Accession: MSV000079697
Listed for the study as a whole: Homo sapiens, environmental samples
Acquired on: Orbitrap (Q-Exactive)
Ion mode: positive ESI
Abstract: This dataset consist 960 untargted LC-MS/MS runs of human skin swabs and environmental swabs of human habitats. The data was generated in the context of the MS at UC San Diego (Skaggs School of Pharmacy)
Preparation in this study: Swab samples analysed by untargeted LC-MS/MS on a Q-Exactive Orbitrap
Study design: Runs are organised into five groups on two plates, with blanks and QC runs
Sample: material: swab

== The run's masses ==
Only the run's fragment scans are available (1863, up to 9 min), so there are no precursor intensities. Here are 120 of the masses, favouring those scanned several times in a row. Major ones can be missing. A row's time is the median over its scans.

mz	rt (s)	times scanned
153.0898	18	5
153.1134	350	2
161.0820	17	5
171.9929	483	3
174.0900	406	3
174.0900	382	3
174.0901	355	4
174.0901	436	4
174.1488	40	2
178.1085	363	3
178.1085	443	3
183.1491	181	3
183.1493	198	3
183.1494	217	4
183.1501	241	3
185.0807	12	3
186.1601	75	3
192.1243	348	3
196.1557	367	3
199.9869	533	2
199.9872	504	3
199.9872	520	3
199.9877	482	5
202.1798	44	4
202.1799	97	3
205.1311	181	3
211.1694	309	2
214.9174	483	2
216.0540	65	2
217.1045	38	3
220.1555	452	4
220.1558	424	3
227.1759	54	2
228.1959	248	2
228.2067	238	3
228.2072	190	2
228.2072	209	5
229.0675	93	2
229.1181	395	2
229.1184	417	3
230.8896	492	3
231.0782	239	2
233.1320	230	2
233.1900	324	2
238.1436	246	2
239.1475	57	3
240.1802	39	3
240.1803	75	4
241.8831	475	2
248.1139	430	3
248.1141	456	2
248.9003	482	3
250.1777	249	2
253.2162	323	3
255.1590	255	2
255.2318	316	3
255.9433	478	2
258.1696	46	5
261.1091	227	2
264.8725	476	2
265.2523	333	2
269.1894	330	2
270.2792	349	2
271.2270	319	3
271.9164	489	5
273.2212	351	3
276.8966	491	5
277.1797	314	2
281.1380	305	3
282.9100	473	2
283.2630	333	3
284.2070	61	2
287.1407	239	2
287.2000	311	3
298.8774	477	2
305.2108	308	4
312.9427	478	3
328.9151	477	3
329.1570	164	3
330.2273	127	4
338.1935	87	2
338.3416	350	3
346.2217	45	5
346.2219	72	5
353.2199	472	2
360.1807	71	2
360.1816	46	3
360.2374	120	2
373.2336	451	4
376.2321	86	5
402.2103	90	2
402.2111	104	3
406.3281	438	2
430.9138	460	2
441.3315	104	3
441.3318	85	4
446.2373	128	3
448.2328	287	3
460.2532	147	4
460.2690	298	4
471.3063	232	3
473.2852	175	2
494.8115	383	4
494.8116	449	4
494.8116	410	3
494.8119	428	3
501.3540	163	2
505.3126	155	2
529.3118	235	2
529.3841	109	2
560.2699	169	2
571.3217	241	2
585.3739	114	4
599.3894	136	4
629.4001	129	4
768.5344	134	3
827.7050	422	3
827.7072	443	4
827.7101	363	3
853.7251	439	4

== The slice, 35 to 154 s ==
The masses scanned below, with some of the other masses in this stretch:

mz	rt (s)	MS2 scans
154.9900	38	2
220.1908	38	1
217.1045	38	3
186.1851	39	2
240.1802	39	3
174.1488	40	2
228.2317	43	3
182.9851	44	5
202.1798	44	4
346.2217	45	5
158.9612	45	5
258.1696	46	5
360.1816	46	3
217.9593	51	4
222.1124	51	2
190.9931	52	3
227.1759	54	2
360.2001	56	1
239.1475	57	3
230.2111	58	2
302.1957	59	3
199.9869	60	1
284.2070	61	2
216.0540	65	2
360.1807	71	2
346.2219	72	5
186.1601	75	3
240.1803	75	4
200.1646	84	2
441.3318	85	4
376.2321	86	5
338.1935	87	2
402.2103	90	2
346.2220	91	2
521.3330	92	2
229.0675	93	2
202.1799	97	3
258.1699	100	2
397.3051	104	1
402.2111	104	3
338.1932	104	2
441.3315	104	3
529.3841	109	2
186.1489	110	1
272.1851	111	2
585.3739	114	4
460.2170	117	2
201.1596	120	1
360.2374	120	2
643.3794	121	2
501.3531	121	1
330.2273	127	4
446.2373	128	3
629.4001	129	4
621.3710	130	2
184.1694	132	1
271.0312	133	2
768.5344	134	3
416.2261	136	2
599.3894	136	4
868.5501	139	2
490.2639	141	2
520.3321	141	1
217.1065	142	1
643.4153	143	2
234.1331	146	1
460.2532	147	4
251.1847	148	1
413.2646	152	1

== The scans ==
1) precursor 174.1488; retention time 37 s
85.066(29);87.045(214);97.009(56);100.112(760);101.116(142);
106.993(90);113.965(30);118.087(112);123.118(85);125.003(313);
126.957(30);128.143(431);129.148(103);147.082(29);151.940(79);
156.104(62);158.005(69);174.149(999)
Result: C9H20NO2+; most likely C9H19NO2 as [M+H]+. No structure assigned.
Peak assignments:
  87.045 C4H7O2+ (C5H13N lost)
  100.112 C6H14N+ (C3H6O2 lost)
  118.087 C5H12NO2+ (C4H8 lost)
  128.143 C8H18N+ (CH2O2 lost)
  174.149 C9H20NO2+ precursor

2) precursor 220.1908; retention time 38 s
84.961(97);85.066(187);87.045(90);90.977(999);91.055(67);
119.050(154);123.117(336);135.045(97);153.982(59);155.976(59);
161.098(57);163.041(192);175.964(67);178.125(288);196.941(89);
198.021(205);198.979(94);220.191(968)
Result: The ion is C11H26NO3+. This scan alone may not settle the call. Much of the strong signal is not assigned to this ion.

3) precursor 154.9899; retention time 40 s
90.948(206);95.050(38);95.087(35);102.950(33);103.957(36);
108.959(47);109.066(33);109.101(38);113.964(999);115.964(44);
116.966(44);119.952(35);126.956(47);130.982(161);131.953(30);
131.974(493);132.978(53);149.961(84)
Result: Likely inorganic or metal-containing ion.

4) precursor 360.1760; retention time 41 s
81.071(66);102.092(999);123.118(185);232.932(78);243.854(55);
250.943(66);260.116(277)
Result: Best ion formula, uncertain: C15H26N3O7+. Another ion of the same compound would help confirm this.
Peak assignments:
  81.071 C6H9+
  102.092 C5H12NO+
  123.118 C9H15+
  260.116 C14H16N2O3+•

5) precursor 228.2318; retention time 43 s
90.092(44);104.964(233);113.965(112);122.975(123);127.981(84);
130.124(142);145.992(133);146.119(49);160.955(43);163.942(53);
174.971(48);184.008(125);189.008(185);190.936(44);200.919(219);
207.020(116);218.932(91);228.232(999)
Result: Best ion formula, uncertain: C14H30NO+. This scan alone may not settle the call. Much of the strong signal is not assigned to this ion.

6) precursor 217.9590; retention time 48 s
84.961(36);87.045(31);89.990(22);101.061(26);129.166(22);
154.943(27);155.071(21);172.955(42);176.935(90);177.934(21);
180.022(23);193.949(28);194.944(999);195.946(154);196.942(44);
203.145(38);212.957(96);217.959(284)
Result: Likely inorganic or metal-containing ion.

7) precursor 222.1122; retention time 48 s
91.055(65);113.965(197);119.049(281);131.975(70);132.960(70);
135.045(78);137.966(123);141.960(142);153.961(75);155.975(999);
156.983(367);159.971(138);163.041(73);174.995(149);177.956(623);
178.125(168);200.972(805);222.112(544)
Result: The ion is C12H16NO3+. This scan alone may not settle the call. Much of the strong signal is not assigned to this ion.

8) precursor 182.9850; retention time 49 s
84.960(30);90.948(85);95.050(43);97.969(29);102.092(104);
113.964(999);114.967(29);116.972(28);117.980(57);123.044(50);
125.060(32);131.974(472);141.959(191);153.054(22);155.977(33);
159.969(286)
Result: Likely inorganic or metal-containing ion.

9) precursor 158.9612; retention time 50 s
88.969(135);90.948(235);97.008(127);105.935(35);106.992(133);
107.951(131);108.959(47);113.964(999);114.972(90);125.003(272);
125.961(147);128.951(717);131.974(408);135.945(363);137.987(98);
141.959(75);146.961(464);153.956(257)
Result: Likely inorganic or metal-containing ion.

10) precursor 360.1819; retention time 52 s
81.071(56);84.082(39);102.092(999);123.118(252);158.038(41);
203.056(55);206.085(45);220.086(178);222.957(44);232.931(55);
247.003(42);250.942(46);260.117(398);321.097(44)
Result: Best ion formula, uncertain: C20H26NO5+. This scan alone may not settle the call.
Possible structures for C20H25NO5 [M+H]+ (probability):
  0.13 CCCCC(NCc1c(O)ccc2c3c(c(=O)oc12)CCCC3)C(=O)O
  0.06 CC(C)CC(NCc1c(O)ccc2c3c(c(=O)oc12)CCCC3)C(=O)O
  0.03 CCC(C)C(NCc1c(O)ccc2c3c(c(=O)oc12)CCCC3)C(=O)O
  0.78 not listed
Peak assignments:
  81.071 C6H9+
  102.092 C5H12NO+
  123.118 C9H15+

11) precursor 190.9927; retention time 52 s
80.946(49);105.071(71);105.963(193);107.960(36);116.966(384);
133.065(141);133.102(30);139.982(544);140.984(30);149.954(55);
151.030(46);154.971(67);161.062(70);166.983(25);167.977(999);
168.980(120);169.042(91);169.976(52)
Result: Likely inorganic or metal-containing ion.

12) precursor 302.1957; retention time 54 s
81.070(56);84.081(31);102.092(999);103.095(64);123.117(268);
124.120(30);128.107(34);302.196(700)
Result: [M+H]+ of C15H27NO5; best candidate, uncertain: CC1(C)CC(OC(=O)CCC(=O)O)CC(C)(C)N1CCO.
Possible structures for C15H27NO5 [M+H]+ (probability):
  0.66 CC1(C)CC(OC(=O)CCC(=O)O)CC(C)(C)N1CCO
  0.05 CC1(C)CC(O)CC(C)(C)N1CCOC(=O)CCC(=O)O
  0.04 CCON1C(C)(C)CC(OC(=O)CCC(=O)O)CC1(C)C
  0.03 CC(O)N1C(C)(C)CC(OC(=O)CCC(=O)O)CC1(C)C
  0.22 not listed
Peak assignments:
  81.070 C6H9+
  102.092 C5H12NO+
  123.117 C9H15+
  302.196 C15H28NO5+ precursor

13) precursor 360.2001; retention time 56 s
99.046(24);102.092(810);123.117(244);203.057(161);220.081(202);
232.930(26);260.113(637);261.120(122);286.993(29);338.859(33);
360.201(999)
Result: Best ion formula, uncertain: C17H30NO7+. This scan alone may not settle the call.

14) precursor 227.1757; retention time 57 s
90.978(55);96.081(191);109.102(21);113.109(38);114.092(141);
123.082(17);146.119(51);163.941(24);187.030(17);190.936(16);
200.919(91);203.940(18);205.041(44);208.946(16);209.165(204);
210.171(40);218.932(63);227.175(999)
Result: Best ion formula, uncertain: C12H23N2O2+.
Peak assignments:
  96.081 C6H10N+
  109.102 C8H13+
  114.092 C6H12NO+
  123.082 C8H11O+
  209.165 C12H21N2O+ (H2O lost)
  227.175 C12H23N2O2+ precursor

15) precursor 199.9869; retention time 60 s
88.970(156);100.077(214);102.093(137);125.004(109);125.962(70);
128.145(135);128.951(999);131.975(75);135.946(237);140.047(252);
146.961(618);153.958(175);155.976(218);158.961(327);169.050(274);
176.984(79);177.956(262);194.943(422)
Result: Likely inorganic or metal-containing ion.

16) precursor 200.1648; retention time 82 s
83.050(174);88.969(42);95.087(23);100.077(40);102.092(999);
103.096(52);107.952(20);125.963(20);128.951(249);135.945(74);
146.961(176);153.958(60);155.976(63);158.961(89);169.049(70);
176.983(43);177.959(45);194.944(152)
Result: The ion is C11H22NO2+.
Peak assignments:
  83.050 C5H7O+

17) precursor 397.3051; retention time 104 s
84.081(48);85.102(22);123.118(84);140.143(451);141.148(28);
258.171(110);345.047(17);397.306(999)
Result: C22H41N2O4+; most likely C22H40N2O4 as [M+H]+. No structure assigned.
Possible structures for C22H40N2O4 [M+H]+ (probability):
  0.43 bis(2,2,6,6-tetramethylpiperidin-4-yl) butanedioate, CC1(C)CC(OC(=O)CCC(=O)OC2CC(C)(C)NC(C)(C)C2)CC(C)(C)N1
  0.13 CC(C(=O)OC1CC(C)(C)NC(C)(C)C1)C(=O)OC1CC(C)(C)NC(C)(C)C1
  0.07 bis(3,3,5,5-tetramethylpiperidin-4-yl) butanedioate, CC1(C)CNCC(C)(C)C1OC(=O)CCC(=O)OC1C(C)(C)CNCC1(C)C
  0.06 CC1(C)CC(OC(=O)C(CC(=O)O)C2CC(C)(C)NC(C)(C)C2)CC(C)(C)N1
  0.31 not listed
Peak assignments:
  84.081 C5H10N+
  85.102 C6H13+
  123.118 C9H15+
  140.143 C9H18N+
  258.171 C13H24NO4+
  397.306 C22H41N2O4+ precursor

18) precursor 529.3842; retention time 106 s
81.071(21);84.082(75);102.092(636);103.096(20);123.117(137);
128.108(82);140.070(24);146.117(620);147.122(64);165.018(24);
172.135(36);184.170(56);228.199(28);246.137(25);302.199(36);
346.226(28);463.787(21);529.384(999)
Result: C28H53N2O7+; most likely C28H52N2O7 as [M+H]+. No structure assigned.
Peak assignments:
  84.082 C5H10N+
  102.092 C5H12NO+
  123.117 C9H15+
  146.117 C7H16NO2+
  184.170 C11H22NO+
  529.384 C28H53N2O7+ precursor

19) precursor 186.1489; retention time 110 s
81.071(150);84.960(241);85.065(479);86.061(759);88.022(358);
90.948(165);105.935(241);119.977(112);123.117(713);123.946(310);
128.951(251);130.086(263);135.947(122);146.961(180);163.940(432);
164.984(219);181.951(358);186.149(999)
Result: The ion is C10H20NO2+.

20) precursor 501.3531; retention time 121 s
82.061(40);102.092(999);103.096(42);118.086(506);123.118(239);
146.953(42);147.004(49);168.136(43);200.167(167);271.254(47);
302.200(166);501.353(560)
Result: Low-mass fragments fit 118.086 C5H12NO2+, 102.092 C5H12NO+. Tentative formulas, best first: C26H49N2O7+ 0.25.

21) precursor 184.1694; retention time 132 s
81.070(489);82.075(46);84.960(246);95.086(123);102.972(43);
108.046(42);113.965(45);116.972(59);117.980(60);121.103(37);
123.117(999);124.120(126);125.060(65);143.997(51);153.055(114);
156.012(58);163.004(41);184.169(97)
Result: The ion is C11H22NO+.
Peak assignments:
  81.070 C6H9+
  95.086 C7H11+ (C4H11NO lost)
  123.117 C9H15+ (C2H7NO lost)
  184.169 C11H22NO+ precursor

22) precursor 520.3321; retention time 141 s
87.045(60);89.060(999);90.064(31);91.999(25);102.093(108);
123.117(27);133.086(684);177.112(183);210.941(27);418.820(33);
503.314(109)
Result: The ion is C22H50NO12+. Class: Organooxygen compounds.
Peak assignments:
  87.045 C4H7O2+
  89.060 C4H9O2+
  133.086 C6H13O3+
  177.112 C8H17O4+

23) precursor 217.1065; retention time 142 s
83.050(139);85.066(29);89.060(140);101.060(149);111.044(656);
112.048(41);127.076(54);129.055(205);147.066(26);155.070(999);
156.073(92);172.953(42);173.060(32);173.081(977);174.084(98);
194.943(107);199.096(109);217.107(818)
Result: [M+H]+ of C10H16O5; a weak lead is Lactone G (AA-DEG), O=C1CCCCC(=O)OCCOCCO1 or something close to it.
Possible structures for C10H16O5 [M+H]+ (probability):
  0.31 Lactone G (AA-DEG), O=C1CCCCC(=O)OCCOCCO1
  0.69 not listed
Peak assignments:
  83.050 C5H7O+
  89.060 C4H9O2+
  101.060 C5H9O2+
  111.044 C6H7O2+
  127.076 C7H11O2+ (C3H6O3 lost)
  129.055 C6H9O3+ (C4H8O2 lost)
  155.070 C8H11O3+ (C2H6O2 lost)
  173.081 C8H13O4+ (C2H4O lost)
  199.096 C10H15O4+ (H2O lost)
  217.107 C10H17O5+ precursor

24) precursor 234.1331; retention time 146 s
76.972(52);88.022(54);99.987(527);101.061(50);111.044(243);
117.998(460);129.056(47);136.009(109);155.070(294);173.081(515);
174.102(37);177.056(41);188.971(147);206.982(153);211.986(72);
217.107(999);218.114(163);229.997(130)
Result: Elutes with scan 23, and together they fit one molecule, C10H16O5, as [M+H]+ there and [M+NH4]+ here. So this ion is probably C10H20NO5+.
Peak assignments:
  101.061 C5H9O2+
  111.044 C6H7O2+
  155.070 C8H11O3+
  173.081 C8H13O4+ (C2H7NO lost)
  217.107 C10H17O5+ (NH3 lost)

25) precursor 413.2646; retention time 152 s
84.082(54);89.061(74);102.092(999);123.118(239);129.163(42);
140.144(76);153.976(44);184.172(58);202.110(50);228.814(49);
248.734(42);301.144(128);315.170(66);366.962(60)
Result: Low-mass fragments fit 140.144 C9H18N+, 102.092 C5H12NO+. Tentative formulas, best first: C21H37N2O6+ 0.10.

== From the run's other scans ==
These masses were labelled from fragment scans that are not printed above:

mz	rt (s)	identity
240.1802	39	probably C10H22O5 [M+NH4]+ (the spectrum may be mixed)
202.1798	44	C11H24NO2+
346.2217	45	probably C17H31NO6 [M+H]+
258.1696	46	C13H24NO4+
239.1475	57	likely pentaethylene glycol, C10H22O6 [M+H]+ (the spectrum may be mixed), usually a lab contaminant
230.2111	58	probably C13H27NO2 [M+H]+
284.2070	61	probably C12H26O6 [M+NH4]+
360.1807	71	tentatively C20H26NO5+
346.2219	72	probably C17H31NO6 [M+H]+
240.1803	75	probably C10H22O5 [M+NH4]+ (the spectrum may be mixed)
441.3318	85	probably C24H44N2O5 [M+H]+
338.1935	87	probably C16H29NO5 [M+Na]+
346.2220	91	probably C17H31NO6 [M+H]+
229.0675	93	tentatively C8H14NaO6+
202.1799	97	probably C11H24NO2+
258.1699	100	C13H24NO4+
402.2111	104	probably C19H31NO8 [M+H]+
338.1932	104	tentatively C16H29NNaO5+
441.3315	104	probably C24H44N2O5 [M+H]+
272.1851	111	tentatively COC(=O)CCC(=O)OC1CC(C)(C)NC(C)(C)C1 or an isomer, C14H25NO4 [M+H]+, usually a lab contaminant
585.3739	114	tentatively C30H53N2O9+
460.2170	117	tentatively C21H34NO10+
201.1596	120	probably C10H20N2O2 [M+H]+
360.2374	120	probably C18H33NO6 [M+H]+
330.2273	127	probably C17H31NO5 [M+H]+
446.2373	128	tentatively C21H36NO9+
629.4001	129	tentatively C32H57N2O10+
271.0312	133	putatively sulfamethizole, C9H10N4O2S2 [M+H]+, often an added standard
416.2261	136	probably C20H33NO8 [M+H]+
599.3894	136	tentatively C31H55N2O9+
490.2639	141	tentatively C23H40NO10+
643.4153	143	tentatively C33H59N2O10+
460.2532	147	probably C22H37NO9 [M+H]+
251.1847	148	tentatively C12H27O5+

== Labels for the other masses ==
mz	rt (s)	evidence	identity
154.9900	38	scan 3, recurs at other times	probably an inorganic or metal-containing ion (perhaps background, or a peak's tail)
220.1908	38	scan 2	probably C11H26NO3+ (the spectrum may be mixed)
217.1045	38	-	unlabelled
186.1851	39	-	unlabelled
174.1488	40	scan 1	probably C9H19NO2 [M+H]+
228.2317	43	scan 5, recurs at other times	tentatively C14H30NO+ (the spectrum may be mixed) (perhaps background, or a peak's tail)
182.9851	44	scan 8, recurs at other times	probably an inorganic or metal-containing ion (perhaps background, or a peak's tail)
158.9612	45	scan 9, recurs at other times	probably an inorganic or metal-containing ion (perhaps background, or a peak's tail)
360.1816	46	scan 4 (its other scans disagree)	tentatively C15H26N3O7+
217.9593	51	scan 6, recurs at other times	probably an inorganic or metal-containing ion (perhaps background, or a peak's tail)
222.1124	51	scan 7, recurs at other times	probably C12H16NO3+ (the spectrum may be mixed) (perhaps background, or a peak's tail)
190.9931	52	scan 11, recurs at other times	probably an inorganic or metal-containing ion (perhaps background, or a peak's tail)
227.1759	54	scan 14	tentatively C12H23N2O2+
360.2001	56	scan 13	tentatively C17H30NO7+
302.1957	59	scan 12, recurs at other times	tentatively CC1(C)CC(OC(=O)CCC(=O)O)CC(C)(C)N1CCO, C15H27NO5 [M+H]+, usually a lab contaminant (perhaps background, or a peak's tail)
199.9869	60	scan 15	probably an inorganic or metal-containing ion
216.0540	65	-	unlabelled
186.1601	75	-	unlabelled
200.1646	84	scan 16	C11H22NO2+
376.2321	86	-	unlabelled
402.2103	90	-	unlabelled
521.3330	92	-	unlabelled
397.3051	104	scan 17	probably C22H40N2O4 [M+H]+
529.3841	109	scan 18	probably C28H52N2O7 [M+H]+
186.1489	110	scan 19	probably C10H20NO2+
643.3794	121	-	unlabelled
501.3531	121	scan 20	unlabelled
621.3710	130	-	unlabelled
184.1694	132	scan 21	C11H22NO+
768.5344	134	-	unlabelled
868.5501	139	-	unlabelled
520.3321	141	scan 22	C22H50NO12+
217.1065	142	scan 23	tentatively Lactone G (AA-DEG) or an isomer, C10H16O5 [M+H]+, usually a lab contaminant
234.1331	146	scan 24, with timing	probably [M+NH4]+ of the molecule that gives 217.1065 (tentatively Lactone G (AA-DEG) or an isomer), usually a lab contaminant
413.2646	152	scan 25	unlabelled

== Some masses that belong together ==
- At 142 s, 2 masses probably come from one molecule, tentatively Lactone G (AA-DEG) or an isomer (C10H16O5), usually a lab contaminant: 217.1065 [M+H]+ and 234.1331 [M+NH4]+.